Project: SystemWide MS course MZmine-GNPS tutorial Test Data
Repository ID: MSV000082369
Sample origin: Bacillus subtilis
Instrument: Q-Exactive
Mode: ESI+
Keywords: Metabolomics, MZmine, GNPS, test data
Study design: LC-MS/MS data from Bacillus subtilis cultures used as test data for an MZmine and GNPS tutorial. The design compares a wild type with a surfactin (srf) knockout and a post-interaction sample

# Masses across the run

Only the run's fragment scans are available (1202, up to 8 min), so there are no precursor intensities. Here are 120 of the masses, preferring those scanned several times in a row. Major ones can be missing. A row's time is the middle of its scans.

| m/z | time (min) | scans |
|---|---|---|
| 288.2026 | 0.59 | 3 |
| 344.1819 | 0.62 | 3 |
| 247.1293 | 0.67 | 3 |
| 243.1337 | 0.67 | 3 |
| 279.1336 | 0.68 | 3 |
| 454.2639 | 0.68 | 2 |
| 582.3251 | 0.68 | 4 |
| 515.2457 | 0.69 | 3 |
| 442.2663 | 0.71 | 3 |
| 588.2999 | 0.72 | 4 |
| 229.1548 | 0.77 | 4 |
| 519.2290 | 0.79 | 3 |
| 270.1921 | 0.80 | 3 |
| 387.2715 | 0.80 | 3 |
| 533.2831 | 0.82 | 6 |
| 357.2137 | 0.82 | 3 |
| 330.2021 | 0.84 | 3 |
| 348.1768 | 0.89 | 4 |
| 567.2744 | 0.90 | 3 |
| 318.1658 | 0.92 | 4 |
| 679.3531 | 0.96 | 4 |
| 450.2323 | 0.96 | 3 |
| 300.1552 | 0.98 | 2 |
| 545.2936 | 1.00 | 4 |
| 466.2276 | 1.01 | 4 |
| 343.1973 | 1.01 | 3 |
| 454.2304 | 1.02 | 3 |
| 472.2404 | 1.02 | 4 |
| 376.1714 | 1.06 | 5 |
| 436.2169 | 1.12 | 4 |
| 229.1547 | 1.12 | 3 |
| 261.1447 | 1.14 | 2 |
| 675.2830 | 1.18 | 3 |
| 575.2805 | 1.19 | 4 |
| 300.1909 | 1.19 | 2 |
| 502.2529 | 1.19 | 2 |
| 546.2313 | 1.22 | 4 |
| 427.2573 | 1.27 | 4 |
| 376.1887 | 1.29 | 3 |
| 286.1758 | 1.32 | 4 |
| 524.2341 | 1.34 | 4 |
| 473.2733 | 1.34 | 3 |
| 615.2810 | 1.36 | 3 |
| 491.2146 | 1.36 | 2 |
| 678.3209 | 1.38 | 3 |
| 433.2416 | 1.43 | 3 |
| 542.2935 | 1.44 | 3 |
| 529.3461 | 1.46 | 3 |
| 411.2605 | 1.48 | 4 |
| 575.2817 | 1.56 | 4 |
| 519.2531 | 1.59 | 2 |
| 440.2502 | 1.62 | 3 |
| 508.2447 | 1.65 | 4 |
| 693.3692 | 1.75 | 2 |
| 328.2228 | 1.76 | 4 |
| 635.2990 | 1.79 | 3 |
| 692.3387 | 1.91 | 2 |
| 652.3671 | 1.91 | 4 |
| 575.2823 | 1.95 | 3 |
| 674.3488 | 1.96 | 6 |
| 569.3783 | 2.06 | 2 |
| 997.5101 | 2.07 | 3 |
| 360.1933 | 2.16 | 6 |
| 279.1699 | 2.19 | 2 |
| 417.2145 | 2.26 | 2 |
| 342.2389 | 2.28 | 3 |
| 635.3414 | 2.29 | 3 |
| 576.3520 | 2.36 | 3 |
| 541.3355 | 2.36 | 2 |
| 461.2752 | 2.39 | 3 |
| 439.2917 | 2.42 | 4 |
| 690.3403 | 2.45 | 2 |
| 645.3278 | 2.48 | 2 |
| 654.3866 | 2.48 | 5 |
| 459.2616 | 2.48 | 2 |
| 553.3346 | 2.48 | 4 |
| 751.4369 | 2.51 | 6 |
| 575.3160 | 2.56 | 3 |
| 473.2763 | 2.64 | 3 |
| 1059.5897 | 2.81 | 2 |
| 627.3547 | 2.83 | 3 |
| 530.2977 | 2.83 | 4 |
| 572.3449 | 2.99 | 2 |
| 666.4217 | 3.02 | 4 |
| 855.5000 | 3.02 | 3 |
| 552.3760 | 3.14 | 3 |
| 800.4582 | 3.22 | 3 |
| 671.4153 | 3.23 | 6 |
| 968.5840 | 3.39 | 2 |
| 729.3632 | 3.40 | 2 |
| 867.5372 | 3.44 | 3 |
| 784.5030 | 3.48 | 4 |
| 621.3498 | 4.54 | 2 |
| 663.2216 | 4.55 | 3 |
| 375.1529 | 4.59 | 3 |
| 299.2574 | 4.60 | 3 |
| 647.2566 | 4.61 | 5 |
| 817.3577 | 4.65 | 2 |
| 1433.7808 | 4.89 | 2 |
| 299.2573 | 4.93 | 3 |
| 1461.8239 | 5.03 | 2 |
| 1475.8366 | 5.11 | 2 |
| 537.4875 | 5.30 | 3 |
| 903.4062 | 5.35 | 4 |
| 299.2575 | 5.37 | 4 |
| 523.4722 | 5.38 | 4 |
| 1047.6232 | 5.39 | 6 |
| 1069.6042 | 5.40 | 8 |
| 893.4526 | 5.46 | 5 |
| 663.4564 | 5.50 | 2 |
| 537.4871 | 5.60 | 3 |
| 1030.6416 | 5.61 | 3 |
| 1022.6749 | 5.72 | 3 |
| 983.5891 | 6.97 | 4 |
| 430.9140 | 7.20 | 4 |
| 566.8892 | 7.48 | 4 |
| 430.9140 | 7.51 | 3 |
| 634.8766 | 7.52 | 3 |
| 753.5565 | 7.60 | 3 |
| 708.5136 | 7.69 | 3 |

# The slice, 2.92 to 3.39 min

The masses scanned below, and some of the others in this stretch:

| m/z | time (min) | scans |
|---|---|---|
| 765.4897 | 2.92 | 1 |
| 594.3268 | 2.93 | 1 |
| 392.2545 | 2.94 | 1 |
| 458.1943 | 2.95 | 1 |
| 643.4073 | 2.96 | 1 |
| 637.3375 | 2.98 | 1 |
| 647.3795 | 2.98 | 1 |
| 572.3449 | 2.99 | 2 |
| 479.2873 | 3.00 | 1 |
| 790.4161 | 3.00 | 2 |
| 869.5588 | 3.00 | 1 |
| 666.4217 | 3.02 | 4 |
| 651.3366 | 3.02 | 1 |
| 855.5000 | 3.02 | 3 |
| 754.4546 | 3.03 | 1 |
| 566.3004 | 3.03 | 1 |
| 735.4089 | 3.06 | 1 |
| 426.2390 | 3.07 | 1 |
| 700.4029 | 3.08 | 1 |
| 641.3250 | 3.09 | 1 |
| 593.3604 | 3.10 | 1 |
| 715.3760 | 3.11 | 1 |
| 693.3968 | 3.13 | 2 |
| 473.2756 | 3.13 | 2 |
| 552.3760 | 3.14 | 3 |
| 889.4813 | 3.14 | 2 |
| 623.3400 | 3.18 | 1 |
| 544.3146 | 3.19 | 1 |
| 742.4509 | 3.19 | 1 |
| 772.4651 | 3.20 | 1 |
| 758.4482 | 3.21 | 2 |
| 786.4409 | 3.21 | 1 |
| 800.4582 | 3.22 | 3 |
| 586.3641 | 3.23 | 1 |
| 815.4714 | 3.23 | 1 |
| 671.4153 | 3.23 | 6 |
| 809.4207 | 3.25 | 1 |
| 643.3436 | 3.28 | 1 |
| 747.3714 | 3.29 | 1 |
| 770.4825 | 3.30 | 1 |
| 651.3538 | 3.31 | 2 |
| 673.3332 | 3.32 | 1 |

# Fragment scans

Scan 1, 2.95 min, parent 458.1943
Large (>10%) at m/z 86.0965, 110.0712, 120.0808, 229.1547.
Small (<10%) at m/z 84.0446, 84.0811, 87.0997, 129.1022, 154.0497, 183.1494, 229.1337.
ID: Fragments with one fitting formula: 129.1022 C6H13N2O+, 120.0808 C8H10N+, 110.0712 C5H8N3+, 86.0965 C5H12N+, 84.0811 C5H10N+, 84.0446 C4H6NO+. Commonly read as 120.0808 (phenylalanine immonium), 110.0712 (histidine immonium), 86.0965 (leucine or isoleucine immonium), though other structures fit.

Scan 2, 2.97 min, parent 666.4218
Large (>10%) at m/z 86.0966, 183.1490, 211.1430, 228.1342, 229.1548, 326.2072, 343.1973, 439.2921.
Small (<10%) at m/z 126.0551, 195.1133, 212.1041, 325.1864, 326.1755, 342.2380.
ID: Ion C32H56N7O8+, likely [M+H]+ of C32H55N7O8; structure open. Confidence 0.71. Likely class: Polypeptides.
Peak assignments:
- 86.0966 = C5H12N+
- 126.0551 = C6H8NO2+
- 183.1490 = C10H19N2O+
- 195.1133 = C10H15N2O2+
- 211.1430 = C9H17N5O+•
- 228.1342 = C10H18N3O3+
- 229.1548 = C11H21N2O3+
- 326.1755 = C20H24NO3+
- 326.2072 = C16H28N3O4+
- 342.2380 = C17H32N3O4+
- 343.1973 = C15H27N4O5+
- 439.2921 = C22H39N4O5+

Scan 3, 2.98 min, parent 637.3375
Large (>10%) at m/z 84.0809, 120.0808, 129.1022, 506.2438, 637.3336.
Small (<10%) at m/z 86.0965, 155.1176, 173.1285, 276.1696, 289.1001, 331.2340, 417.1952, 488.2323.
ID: Ion C30H49N6O7S+, likely [M+H]+ of C30H48N6O7S; structure open. Confidence 0.88.
Peak assignments:
- 84.0809 = C5H10N+
- 86.0965 = C5H12N+
- 120.0808 = C8H10N+
- 129.1022 = C6H13N2O+
- 155.1176 = C8H15N2O+
- 173.1285 = C8H17N2O2+
- 289.1001 = C15H17N2O2S+
- 331.2340 = C15H31N4O4+
- 488.2323 = C24H34N5O4S+ (C6H15NO3 lost)
- 506.2438 = C24H36N5O5S+ (C6H13NO2 lost)
- 637.3336 = precursor

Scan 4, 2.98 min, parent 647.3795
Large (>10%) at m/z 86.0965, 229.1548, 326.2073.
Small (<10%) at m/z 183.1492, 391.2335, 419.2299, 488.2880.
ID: Ion C32H51N6O8+, likely [M+H]+ of C32H50N6O8; structure open. Confidence 0.97.
Peak assignments:
- 86.0965 = C5H12N+
- 183.1492 = C10H19N2O+
- 229.1548 = C11H21N2O3+
- 326.2073 = C16H28N3O4+
- 419.2299 = C21H31N4O5+
- 488.2880 = C25H38N5O5+ (C7H13NO3 lost)

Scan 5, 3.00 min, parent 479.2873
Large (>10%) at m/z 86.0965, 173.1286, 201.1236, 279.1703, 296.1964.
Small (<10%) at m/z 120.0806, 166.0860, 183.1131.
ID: Ion C24H39N4O6+, likely [M+H]+ of C24H38N4O6; structure open. Confidence 0.97. Likely class: Polypeptides.
Peak assignments:
- 86.0965 = C5H12N+
- 120.0806 = C8H10N+
- 166.0860 = C9H12NO2+
- 173.1286 = C8H17N2O2+
- 183.1131 = C9H15N2O2+
- 201.1236 = C9H17N2O3+
- 279.1703 = C15H23N2O3+
- 296.1964 = C15H26N3O3+ (C9H13NO3 lost)

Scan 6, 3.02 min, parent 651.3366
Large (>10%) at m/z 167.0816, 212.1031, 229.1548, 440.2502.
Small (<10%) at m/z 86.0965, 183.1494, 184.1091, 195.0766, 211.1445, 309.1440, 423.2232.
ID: Ion C30H47N6O10+, likely [M+H]+ of C30H46N6O10; structure open. Confidence 0.97.
Peak assignments:
- 86.0965 = C5H12N+
- 167.0816 = C8H11N2O2+
- 183.1494 = C10H19N2O+
- 195.0766 = C9H11N2O3+
- 211.1445 = C11H19N2O2+
- 212.1031 = C9H14N3O3+
- 229.1548 = C11H21N2O3+
- 309.1440 = C15H21N2O5+

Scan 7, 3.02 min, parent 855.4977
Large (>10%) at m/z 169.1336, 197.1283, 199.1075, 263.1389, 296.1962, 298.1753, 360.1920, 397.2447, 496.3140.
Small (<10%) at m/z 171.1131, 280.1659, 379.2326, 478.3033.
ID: [M+H]+ of C43H66N8O10; a weak lead is CC(C)C(NC(=O)C(NC(=O)C1CCCN1C(=O)C(N)C(C)O)C(C)C)C(=O)NC(C(=O)N1CCCC1C(=O)N1CCCC1C(=O)NC(Cc1ccccc1)C(=O)O)C(C)C or something close to it. Confidence 0.64.
Peak assignments:
- 169.1336 = C9H17N2O+
- 171.1131 = C8H15N2O2+
- 197.1283 = C10H17N2O2+
- 199.1075 = C9H15N2O3+
- 263.1389 = C14H19N2O3+
- 280.1659 = C14H22N3O3+
- 296.1962 = C15H26N3O3+
- 379.2326 = C18H35O8+
- 478.3033 = C24H40N5O5+
- 496.3140 = C24H42N5O6+

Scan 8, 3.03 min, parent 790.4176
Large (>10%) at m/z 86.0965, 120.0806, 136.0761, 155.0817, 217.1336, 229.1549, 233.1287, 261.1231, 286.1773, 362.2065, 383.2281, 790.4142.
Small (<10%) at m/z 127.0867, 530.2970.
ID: [M+H]+ of C41H55N7O9; a weak lead is CCC(C)C(NC(=O)C1CCCN1C(=O)CNC(=O)C1CCCN1C(=O)C(Cc1ccccc1)NC(=O)C1CCCN1C(=O)C(N)Cc1ccc(O)cc1)C(=O)O or something close to it. Confidence 0.70.
Peak assignments:
- 86.0965 = C5H12N+
- 120.0806 = C8H10N+
- 127.0867 = C6H11N2O+
- 136.0761 = C8H10NO+
- 155.0817 = C7H11N2O2+
- 217.1336 = C13H17N2O+
- 229.1549 = C11H21N2O3+
- 233.1287 = C13H17N2O2+
- 261.1231 = C14H17N2O3+
- 530.2970 = C27H40N5O6+
- 790.4142 = precursor

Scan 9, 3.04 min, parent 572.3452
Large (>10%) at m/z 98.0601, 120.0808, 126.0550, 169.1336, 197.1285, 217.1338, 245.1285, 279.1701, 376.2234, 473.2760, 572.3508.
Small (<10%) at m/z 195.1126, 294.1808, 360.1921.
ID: [M+H]+ of C30H45N5O6; a weak lead is CC(C)CC(NC(=O)C(Cc1ccccc1)NC(=O)C1CCCN1C(=O)C1CCCN1C(=O)C(N)C(C)C)C(=O)O or something close to it. Confidence 0.57.
Peak assignments:
- 98.0601 = C5H8NO+
- 120.0808 = C8H10N+
- 126.0550 = C6H8NO2+
- 169.1336 = C9H17N2O+
- 195.1126 = C10H15N2O2+
- 197.1285 = C10H17N2O2+
- 217.1338 = C13H17N2O+
- 245.1285 = C14H17N2O2+
- 279.1701 = C15H23N2O3+
- 294.1808 = C15H24N3O3+
- 360.1921 = C19H26N3O4+
- 376.2234 = C20H30N3O4+ (C10H16N2O2 lost)
- 473.2760 = C25H37N4O5+ (C5H9NO lost)
- 572.3508 = precursor

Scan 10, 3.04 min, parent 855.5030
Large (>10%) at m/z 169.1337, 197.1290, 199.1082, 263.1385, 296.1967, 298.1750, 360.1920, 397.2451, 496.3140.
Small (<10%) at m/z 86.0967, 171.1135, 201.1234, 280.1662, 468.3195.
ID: Fragments with one fitting formula: 171.1135 C8H15N2O2+, 169.1337 C9H17N2O+.

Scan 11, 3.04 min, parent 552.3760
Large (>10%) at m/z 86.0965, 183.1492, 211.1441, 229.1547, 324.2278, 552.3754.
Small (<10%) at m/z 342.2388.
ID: Ion C28H50N5O6+, likely [M+H]+ of C28H49N5O6; structure open. Confidence 1.00.
Candidates for C28H49N5O6 [M+H]+, with the chance of each:
- CC(C)CC(N)C(=O)N1CCCC1C(=O)NC(CC(C)C)C(=O)N1CCCC1C(=O)NC(CC(C)C)C(=O)O (33%)
- CCC(C)C(N)C(=O)N1CCCC1C(=O)NC(C(=O)N1CCCC1C(=O)NC(C(=O)O)C(C)CC)C(C)CC (in silico) (10%)
- other (57%)
Peak assignments:
- 86.0965 = C5H12N+
- 183.1492 = C10H19N2O+
- 211.1441 = C11H19N2O2+
- 229.1547 = C11H21N2O3+
- 324.2278 = C17H30N3O3+
- 342.2388 = C17H32N3O4+
- 552.3754 = precursor

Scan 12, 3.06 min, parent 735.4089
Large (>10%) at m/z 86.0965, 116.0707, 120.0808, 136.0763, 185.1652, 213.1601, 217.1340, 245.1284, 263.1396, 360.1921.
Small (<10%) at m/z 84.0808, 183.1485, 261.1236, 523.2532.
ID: [M+H]+ of C39H54N6O8; a weak lead is CC(C)CC(N)C(=O)NC(C(=O)NC(Cc1ccc(O)cc1)C(=O)N1CCCC1C(=O)NC(Cc1ccccc1)C(=O)N1CCCC1C(=O)O)C(C)C or something close to it. Confidence 0.50.
Peak assignments:
- 84.0808 = C5H10N+
- 86.0965 = C5H12N+
- 116.0707 = C5H10NO2+
- 120.0808 = C8H10N+
- 136.0763 = C8H10NO+
- 183.1485 = C10H19N2O+
- 185.1652 = C10H21N2O+
- 213.1601 = C11H21N2O2+
- 217.1340 = C13H17N2O+
- 245.1284 = C14H17N2O2+
- 261.1236 = C14H17N2O3+
- 263.1396 = C14H19N2O3+
- 360.1921 = C19H26N3O4+
- 523.2532 = C23H35N6O8+

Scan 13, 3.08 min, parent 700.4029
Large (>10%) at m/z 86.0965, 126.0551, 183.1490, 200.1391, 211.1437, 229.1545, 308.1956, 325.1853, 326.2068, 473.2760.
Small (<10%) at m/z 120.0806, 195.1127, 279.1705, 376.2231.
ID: Tentative composition C35H54N7O8+. This spectrum alone may not be enough to confirm it. Confidence 0.52.
Peak assignments:
- 86.0965 = C5H12N+
- 120.0806 = C8H10N+
- 126.0551 = C6H8NO2+
- 183.1490 = C10H19N2O+
- 195.1127 = C10H15N2O2+
- 200.1391 = C9H18N3O2+
- 211.1437 = C11H19N2O2+
- 229.1545 = C11H21N2O3+
- 279.1705 = C15H23N2O3+
- 308.1956 = C14H24N6O2+•
- 325.1853 = C14H29O8+
- 326.2068 = C16H28N3O4+
- 473.2760 = C25H37N4O5+

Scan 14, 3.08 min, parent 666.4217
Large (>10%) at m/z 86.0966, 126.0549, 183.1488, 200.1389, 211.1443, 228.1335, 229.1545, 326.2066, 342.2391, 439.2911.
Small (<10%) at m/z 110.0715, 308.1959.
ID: Tentative composition C32H56N7O8+. Confidence 0.73.
Peak assignments:
- 86.0966 = C5H12N+
- 110.0715 = C5H8N3+
- 126.0549 = C6H8NO2+
- 183.1488 = C10H19N2O+
- 200.1389 = C9H18N3O2+
- 211.1443 = C11H19N2O2+
- 228.1335 = C10H18N3O3+
- 229.1545 = C11H21N2O3+
- 439.2911 = C22H39N4O5+

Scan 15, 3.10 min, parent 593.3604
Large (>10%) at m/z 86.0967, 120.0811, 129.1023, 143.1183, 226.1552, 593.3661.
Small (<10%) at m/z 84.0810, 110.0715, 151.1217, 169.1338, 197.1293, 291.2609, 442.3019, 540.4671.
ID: Fragments with one fitting formula: 169.1338 C9H17N2O+, 143.1183 C7H15N2O+, 129.1023 C6H13N2O+, 120.0811 C8H10N+, 110.0715 C5H8N3+, 86.0967 C5H12N+, 84.0810 C5H10N+. Commonly read as 120.0811 (phenylalanine immonium), 110.0715 (histidine immonium), 86.0967 (leucine or isoleucine immonium), though other structures fit.

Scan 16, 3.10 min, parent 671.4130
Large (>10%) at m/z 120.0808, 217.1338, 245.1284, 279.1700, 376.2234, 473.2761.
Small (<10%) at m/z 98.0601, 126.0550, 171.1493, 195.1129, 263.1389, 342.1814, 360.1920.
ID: [M+H]+ of C35H54N6O7; a weak lead is CC(C)CC(NC(=O)C(Cc1ccccc1)NC(=O)C1CCCN1C(=O)C1CCCN1C(=O)C(NC(=O)C(N)C(C)C)C(C)C)C(=O)O or something close to it. Confidence 0.56.
Peak assignments:
- 98.0601 = C5H8NO+
- 120.0808 = C8H10N+
- 126.0550 = C6H8NO2+
- 171.1493 = C9H19N2O+
- 195.1129 = C10H15N2O2+
- 217.1338 = C13H17N2O+
- 245.1284 = C14H17N2O2+
- 263.1389 = C14H19N2O3+
- 279.1700 = C15H23N2O3+
- 342.1814 = C19H24N3O3+
- 360.1920 = C19H26N3O4+
- 376.2234 = C20H30N3O4+
- 473.2761 = C25H37N4O5+ (C10H18N2O2 lost)

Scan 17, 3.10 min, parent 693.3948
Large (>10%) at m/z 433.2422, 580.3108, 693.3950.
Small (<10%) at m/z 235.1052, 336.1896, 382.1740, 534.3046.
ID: Ion C35H54N6NaO7+, likely [M+Na]+ of C35H54N6O7; structure open. Confidence 0.99. Likely class: Polypeptides.
Candidates for C35H54N6O7 [M+Na]+, with the chance of each:
- CC(C)CC(NC(=O)C(Cc1ccccc1)NC(=O)C1CCCN1C(=O)C1CCCN1C(=O)C(NC(=O)C(N)C(C)C)C(C)C)C(=O)O (45%)
- CCC(C)C(NC(=O)C(Cc1ccccc1)NC(=O)C1CCCN1C(=O)C1CCCN1C(=O)C(NC(=O)C(N)C(C)C)C(C)C)C(=O)O (in silico) (5%)
- other (50%)
Peak assignments:
- 235.1052 = C10H16N2NaO3+
- 336.1896 = C15H27N3NaO4+
- 382.1740 = C19H25N3NaO4+
- 534.3046 = C28H41N5NaO4+ (C7H13NO3 lost)
- 580.3108 = C29H43N5NaO6+ (C6H11NO lost)
- 693.3950 = precursor

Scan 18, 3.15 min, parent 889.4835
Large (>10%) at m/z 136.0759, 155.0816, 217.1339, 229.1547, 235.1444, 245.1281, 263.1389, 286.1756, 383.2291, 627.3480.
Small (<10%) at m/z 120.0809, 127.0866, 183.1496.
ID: [M+H]+ of C46H64N8O10; a weak lead is CCC(C)C(NC(=O)C1CCCN1C(=O)CNC(=O)C1CCCN1C(=O)C(Cc1ccccc1)NC(=O)C1CCCN1C(=O)C(Cc1ccc(O)cc1)NC(=O)C(N)C(C)C)C(=O)O or something close to it. Confidence 0.51.
Candidates for C46H64N8O10 [M+H]+, with the chance of each:
- CCC(C)C(NC(=O)C1CCCN1C(=O)CNC(=O)C1CCCN1C(=O)C(Cc1ccccc1)NC(=O)C1CCCN1C(=O)C(Cc1ccc(O)cc1)NC(=O)C(N)C(C)C)C(=O)O (37%)
- CCC(C)C(NC(=O)C1CCCN1C(=O)CNC(=O)C1CCCN1C(=O)C(Cc1ccccc1)NC(=O)C1CCCN1C(=O)C(NC(=O)C(N)Cc1ccc(O)cc1)C(C)C)C(=O)O (in silico) (3%)
- other (60%)
Peak assignments:
- 120.0809 = C8H10N+
- 127.0866 = C6H11N2O+
- 136.0759 = C8H10NO+
- 155.0816 = C7H11N2O2+
- 183.1496 = C10H19N2O+
- 217.1339 = C13H17N2O+
- 229.1547 = C11H21N2O3+
- 235.1444 = C13H19N2O2+
- 245.1281 = C14H17N2O2+
- 263.1389 = C14H19N2O3+
- 286.1756 = C13H24N3O4+

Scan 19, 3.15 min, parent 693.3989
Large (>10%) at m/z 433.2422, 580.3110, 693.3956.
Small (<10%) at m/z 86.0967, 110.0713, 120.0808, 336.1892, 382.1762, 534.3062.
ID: Fragments with one fitting formula: 120.0808 C8H10N+, 86.0967 C5H12N+.

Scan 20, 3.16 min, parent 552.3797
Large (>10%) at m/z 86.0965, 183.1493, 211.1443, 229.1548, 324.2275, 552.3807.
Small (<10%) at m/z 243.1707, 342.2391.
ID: Tentative formulas, best first: C33H50N3O4+ 0.50. Assuming C33H50N3O4+: fragment formulas: 342.2391 C17H32N3O4+, 324.2275 C17H30N3O3+, 243.1707 C12H23N2O3+, 229.1548 C11H21N2O3+, 211.1443 C11H19N2O2+, 183.1493 C10H19N2O+, 86.0965 C5H12N+.

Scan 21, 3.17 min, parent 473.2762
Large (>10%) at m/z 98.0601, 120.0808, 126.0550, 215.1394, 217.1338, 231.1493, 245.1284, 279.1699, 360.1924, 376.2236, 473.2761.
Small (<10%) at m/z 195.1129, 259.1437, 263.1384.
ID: Ion C25H37N4O5+, likely [M+H]+ of C25H36N4O5; structure open. Confidence 0.99. Likely class: Polypeptides.
Candidates for C25H36N4O5 [M+H]+, with the chance of each:
- CC(C)CC(NC(=O)C(Cc1ccccc1)NC(=O)C1CCCN1C(=O)C1CCCN1)C(=O)O (in silico) (9%)
- CCC(C)C(NC(=O)C(Cc1ccccc1)NC(=O)C1CCCN1C(=O)C1CCCN1)C(=O)O (in silico) (6%)
- other (85%)
Peak assignments:
- 98.0601 = C5H8NO+
- 120.0808 = C8H10N+
- 126.0550 = C6H8NO2+
- 195.1129 = C10H15N2O2+
- 215.1394 = C10H19N2O3+
- 217.1338 = C13H17N2O+
- 231.1493 = C14H19N2O+
- 245.1284 = C14H17N2O2+
- 259.1437 = C15H19N2O2+
- 263.1384 = C14H19N2O3+
- 279.1699 = C15H23N2O3+ (C10H14N2O2 lost)
- 360.1924 = C19H26N3O4+ (C6H11NO lost)
- 376.2236 = C20H30N3O4+ (C5H7NO lost)
- 473.2761 = precursor

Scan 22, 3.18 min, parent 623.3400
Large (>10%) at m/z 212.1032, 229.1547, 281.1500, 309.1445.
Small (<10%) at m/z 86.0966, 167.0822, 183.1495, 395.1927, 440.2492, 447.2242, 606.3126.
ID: Ion C29H47N6O9+, likely [M+H]+ of C29H46N6O9; structure open. Confidence 0.98.
Peak assignments:
- 86.0966 = C5H12N+
- 167.0822 = C8H11N2O2+
- 183.1495 = C10H19N2O+
- 212.1032 = C9H14N3O3+
- 229.1547 = C11H21N2O3+
- 309.1445 = C15H21N2O5+
- 395.1927 = C18H27N4O6+
- 440.2492 = C20H34N5O6+ (C9H13NO3 lost)
- 447.2242 = C22H31N4O6+ (C7H16N2O3 lost)
- 606.3126 = C29H44N5O9+ (NH3 lost)

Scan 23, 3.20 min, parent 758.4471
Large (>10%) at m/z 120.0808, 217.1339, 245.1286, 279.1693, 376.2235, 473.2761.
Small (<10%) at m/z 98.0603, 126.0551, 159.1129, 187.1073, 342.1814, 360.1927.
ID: Fragments with one fitting formula: 159.1129 C7H15N2O2+, 126.0551 C6H8NO2+, 120.0808 C8H10N+, 98.0603 C5H8NO+. Commonly read as 120.0808 (phenylalanine immonium), though other structures fit.

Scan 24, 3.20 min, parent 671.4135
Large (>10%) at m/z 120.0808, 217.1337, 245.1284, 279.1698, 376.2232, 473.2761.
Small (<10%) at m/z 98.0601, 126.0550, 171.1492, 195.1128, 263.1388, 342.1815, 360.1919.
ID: Ion C35H55N6O7+, likely [M+H]+ of C35H54N6O7; structure open. Confidence 1.00.
Candidates for C35H54N6O7 [M+H]+, with the chance of each:
- CC(C)CC(NC(=O)C(Cc1ccccc1)NC(=O)C1CCCN1C(=O)C1CCCN1C(=O)C(NC(=O)C(N)C(C)C)C(C)C)C(=O)O (47%)
- CCC(C)C(NC(=O)C(Cc1ccccc1)NC(=O)C1CCCN1C(=O)C1CCCN1C(=O)C(NC(=O)C(N)C(C)C)C(C)C)C(=O)O (in silico) (3%)
- other (50%)
Peak assignments:
- 98.0601 = C5H8NO+
- 120.0808 = C8H10N+
- 126.0550 = C6H8NO2+
- 171.1492 = C9H19N2O+
- 195.1128 = C10H15N2O2+
- 217.1337 = C13H17N2O+
- 245.1284 = C14H17N2O2+
- 263.1388 = C14H19N2O3+
- 279.1698 = C15H23N2O3+
- 342.1815 = C19H24N3O3+
- 360.1919 = C19H26N3O4+
- 376.2232 = C20H30N3O4+
- 473.2761 = C25H37N4O5+ (C10H18N2O2 lost)

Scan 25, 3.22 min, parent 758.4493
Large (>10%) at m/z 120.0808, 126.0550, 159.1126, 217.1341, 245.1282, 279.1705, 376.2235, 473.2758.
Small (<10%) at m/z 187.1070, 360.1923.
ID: Fragments with one fitting formula: 159.1126 C7H15N2O2+, 126.0550 C6H8NO2+, 120.0808 C8H10N+. Commonly read as 120.0808 (phenylalanine immonium), though other structures fit.

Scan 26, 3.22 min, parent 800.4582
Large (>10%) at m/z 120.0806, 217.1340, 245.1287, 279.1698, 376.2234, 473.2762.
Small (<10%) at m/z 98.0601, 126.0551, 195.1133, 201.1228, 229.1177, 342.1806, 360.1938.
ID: Fragments with one fitting formula: 126.0551 C6H8NO2+, 120.0806 C8H10N+, 98.0601 C5H8NO+.

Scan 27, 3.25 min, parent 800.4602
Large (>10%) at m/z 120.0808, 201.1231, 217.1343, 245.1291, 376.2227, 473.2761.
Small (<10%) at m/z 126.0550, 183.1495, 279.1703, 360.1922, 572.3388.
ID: Fragments with one fitting formula: 126.0550 C6H8NO2+, 120.0808 C8H10N+. Commonly read as 120.0808 (phenylalanine immonium), though other structures fit.

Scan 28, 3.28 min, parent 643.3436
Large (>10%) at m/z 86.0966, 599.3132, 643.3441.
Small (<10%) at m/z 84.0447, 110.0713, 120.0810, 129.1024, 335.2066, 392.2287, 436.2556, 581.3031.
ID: Fragments with one fitting formula: 129.1024 C6H13N2O+, 120.0810 C8H10N+, 110.0713 C5H8N3+, 86.0966 C5H12N+, 84.0447 C4H6NO+. Commonly read as 120.0810 (phenylalanine immonium), 86.0966 (leucine or isoleucine immonium), though other structures fit.

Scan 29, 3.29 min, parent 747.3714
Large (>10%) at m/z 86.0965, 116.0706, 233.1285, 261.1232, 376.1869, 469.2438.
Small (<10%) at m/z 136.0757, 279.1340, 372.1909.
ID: Ion C39H51N6O9+, likely [M+H]+ of C39H50N6O9; structure open. Confidence 0.97. Likely class: Polypeptides.
Candidates for C39H50N6O9 [M+H]+, with the chance of each:
- CC(C)CC(NC(=O)C(Cc1ccccc1)NC(=O)C1CCC(=O)N1)C(=O)N1CCCC1C(=O)NC(Cc1ccc(O)cc1)C(=O)N1CCCC1C(=O)O (in silico) (18%)
- other (82%)
Peak assignments:
- 86.0965 = C5H12N+
- 116.0706 = C5H10NO2+
- 136.0757 = C8H10NO+
- 233.1285 = C13H17N2O2+
- 261.1232 = C14H17N2O3+
- 279.1340 = C14H19N2O4+
- 372.1909 = C20H26N3O4+
- 376.1869 = C19H26N3O5+

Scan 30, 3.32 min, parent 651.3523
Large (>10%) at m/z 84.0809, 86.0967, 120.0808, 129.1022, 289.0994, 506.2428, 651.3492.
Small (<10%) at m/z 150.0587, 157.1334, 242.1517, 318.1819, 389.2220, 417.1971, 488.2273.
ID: Fragments with one fitting formula: 157.1334 C8H17N2O+, 129.1022 C6H13N2O+, 120.0808 C8H10N+, 86.0967 C5H12N+, 84.0809 C5H10N+. Commonly read as 120.0808 (phenylalanine immonium), 86.0967 (leucine or isoleucine immonium), 84.0809 (lysine or pipecolate immonium), though other structures fit.

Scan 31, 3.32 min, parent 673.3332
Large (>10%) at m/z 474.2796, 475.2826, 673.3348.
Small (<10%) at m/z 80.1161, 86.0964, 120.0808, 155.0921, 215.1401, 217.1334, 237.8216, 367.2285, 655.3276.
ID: Fragments with one fitting formula: 120.0808 C8H10N+, 86.0964 C5H12N+. Commonly read as 120.0808 (phenylalanine immonium), 86.0964 (leucine or isoleucine immonium), though other structures fit.

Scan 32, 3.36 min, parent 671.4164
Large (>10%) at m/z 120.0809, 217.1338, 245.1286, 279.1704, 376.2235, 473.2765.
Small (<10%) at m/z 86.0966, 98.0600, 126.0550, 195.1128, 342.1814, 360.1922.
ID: [M+H]+ of C35H54N6O7; a weak lead is CC(C)CC(NC(=O)C(Cc1ccccc1)NC(=O)C1CCCN1C(=O)C1CCCN1C(=O)C(NC(=O)C(N)C(C)C)C(C)C)C(=O)O or something close to it. Confidence 0.55.
Peak assignments:
- 86.0966 = C5H12N+
- 98.0600 = C5H8NO+
- 120.0809 = C8H10N+
- 126.0550 = C6H8NO2+
- 195.1128 = C10H15N2O2+
- 217.1338 = C13H17N2O+
- 245.1286 = C14H17N2O2+
- 279.1704 = C15H23N2O3+
- 342.1814 = C19H24N3O3+
- 360.1922 = C19H26N3O4+
- 376.2235 = C20H30N3O4+
- 473.2765 = C25H37N4O5+ (C10H18N2O2 lost)

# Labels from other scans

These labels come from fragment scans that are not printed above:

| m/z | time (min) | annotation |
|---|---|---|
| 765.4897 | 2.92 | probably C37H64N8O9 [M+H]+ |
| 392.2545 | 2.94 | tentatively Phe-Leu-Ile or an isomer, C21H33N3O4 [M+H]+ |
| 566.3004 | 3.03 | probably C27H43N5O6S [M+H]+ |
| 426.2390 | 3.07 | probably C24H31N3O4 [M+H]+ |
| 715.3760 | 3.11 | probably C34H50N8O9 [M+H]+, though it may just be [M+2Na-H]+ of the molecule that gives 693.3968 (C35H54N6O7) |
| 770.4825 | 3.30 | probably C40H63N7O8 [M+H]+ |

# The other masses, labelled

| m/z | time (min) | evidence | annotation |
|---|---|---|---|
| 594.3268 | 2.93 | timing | probably [M+Na]+ of the molecule that gives 572.3449 (C30H45N5O6) |
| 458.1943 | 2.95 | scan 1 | not assigned |
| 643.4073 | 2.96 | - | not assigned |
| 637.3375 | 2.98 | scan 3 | probably C30H48N6O7S [M+H]+ |
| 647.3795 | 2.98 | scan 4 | probably C32H50N6O8 [M+H]+ |
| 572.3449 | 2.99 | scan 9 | tentatively CC(C)CC(NC(=O)C(Cc1ccccc1)NC(=O)C1CCCN1C(=O)C1CCCN1C(=O)C(N)C(C)C)C(=O)O or an isomer, C30H45N5O6 [M+H]+ |
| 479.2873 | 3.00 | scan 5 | probably C24H38N4O6 [M+H]+ |
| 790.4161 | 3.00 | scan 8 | tentatively CCC(C)C(NC(=O)C1CCCN1C(=O)CNC(=O)C1CCCN1C(=O)C(Cc1ccccc1)NC(=O)C1CCCN1C(=O)C(N)Cc1ccc(O)cc1)C(=O)O or an isomer, C41H55N7O9 [M+H]+ |
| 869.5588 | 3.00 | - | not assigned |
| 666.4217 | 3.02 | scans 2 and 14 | probably C32H55N7O8 [M+H]+ |
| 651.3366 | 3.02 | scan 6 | probably C30H46N6O10 [M+H]+ |
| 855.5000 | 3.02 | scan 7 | tentatively CC(C)C(NC(=O)C(NC(=O)C1CCCN1C(=O)C(N)C(C)O)C(C)C)C(=O)NC(C(=O)N1CCCC1C(=O)N1CCCC1C(=O)NC(Cc1ccccc1)C(=O)O)C(C)C or an isomer, C43H66N8O10 [M+H]+ |
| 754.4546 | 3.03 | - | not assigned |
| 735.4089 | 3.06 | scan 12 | tentatively CC(C)CC(N)C(=O)NC(C(=O)NC(Cc1ccc(O)cc1)C(=O)N1CCCC1C(=O)NC(Cc1ccccc1)C(=O)N1CCCC1C(=O)O)C(C)C or an isomer, C39H54N6O8 [M+H]+ |
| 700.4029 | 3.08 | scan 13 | tentatively C35H54N7O8+ |
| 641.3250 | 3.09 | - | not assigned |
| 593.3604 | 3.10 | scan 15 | not assigned |
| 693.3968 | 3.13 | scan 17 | probably C35H54N6O7 [M+Na]+ |
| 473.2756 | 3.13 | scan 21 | probably C25H36N4O5 [M+H]+ |
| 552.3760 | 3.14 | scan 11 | probably C28H49N5O6 [M+H]+ |
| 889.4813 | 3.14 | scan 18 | tentatively CCC(C)C(NC(=O)C1CCCN1C(=O)CNC(=O)C1CCCN1C(=O)C(Cc1ccccc1)NC(=O)C1CCCN1C(=O)C(Cc1ccc(O)cc1)NC(=O)C(N)C(C)C)C(=O)O or an isomer, C46H64N8O10 [M+H]+ |
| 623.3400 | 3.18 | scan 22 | probably C29H46N6O9 [M+H]+ |
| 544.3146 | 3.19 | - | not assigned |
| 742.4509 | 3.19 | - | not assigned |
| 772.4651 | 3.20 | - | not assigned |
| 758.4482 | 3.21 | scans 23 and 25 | not assigned |
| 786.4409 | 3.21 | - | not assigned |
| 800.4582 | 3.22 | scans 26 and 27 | not assigned |
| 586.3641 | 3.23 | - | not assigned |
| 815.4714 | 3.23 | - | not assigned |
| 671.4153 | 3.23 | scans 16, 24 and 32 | tentatively CC(C)CC(NC(=O)C(Cc1ccccc1)NC(=O)C1CCCN1C(=O)C1CCCN1C(=O)C(NC(=O)C(N)C(C)C)C(C)C)C(=O)O or an isomer, C35H54N6O7 [M+H]+ |
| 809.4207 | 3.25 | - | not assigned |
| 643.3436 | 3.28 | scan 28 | not assigned |
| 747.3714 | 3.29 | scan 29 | probably C39H50N6O9 [M+H]+ |
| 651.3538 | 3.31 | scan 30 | not assigned |
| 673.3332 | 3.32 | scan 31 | not assigned |

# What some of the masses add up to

- At 2.99 min, 2 masses probably come from one molecule, tentatively CC(C)CC(NC(=O)C(Cc1ccccc1)NC(=O)C1CCCN1C(=O)C1CCCN1C(=O)C(N)C(C)C)C(=O)O or an isomer (C30H45N5O6): 572.3449 [M+H]+ and 594.3268 [M+Na]+.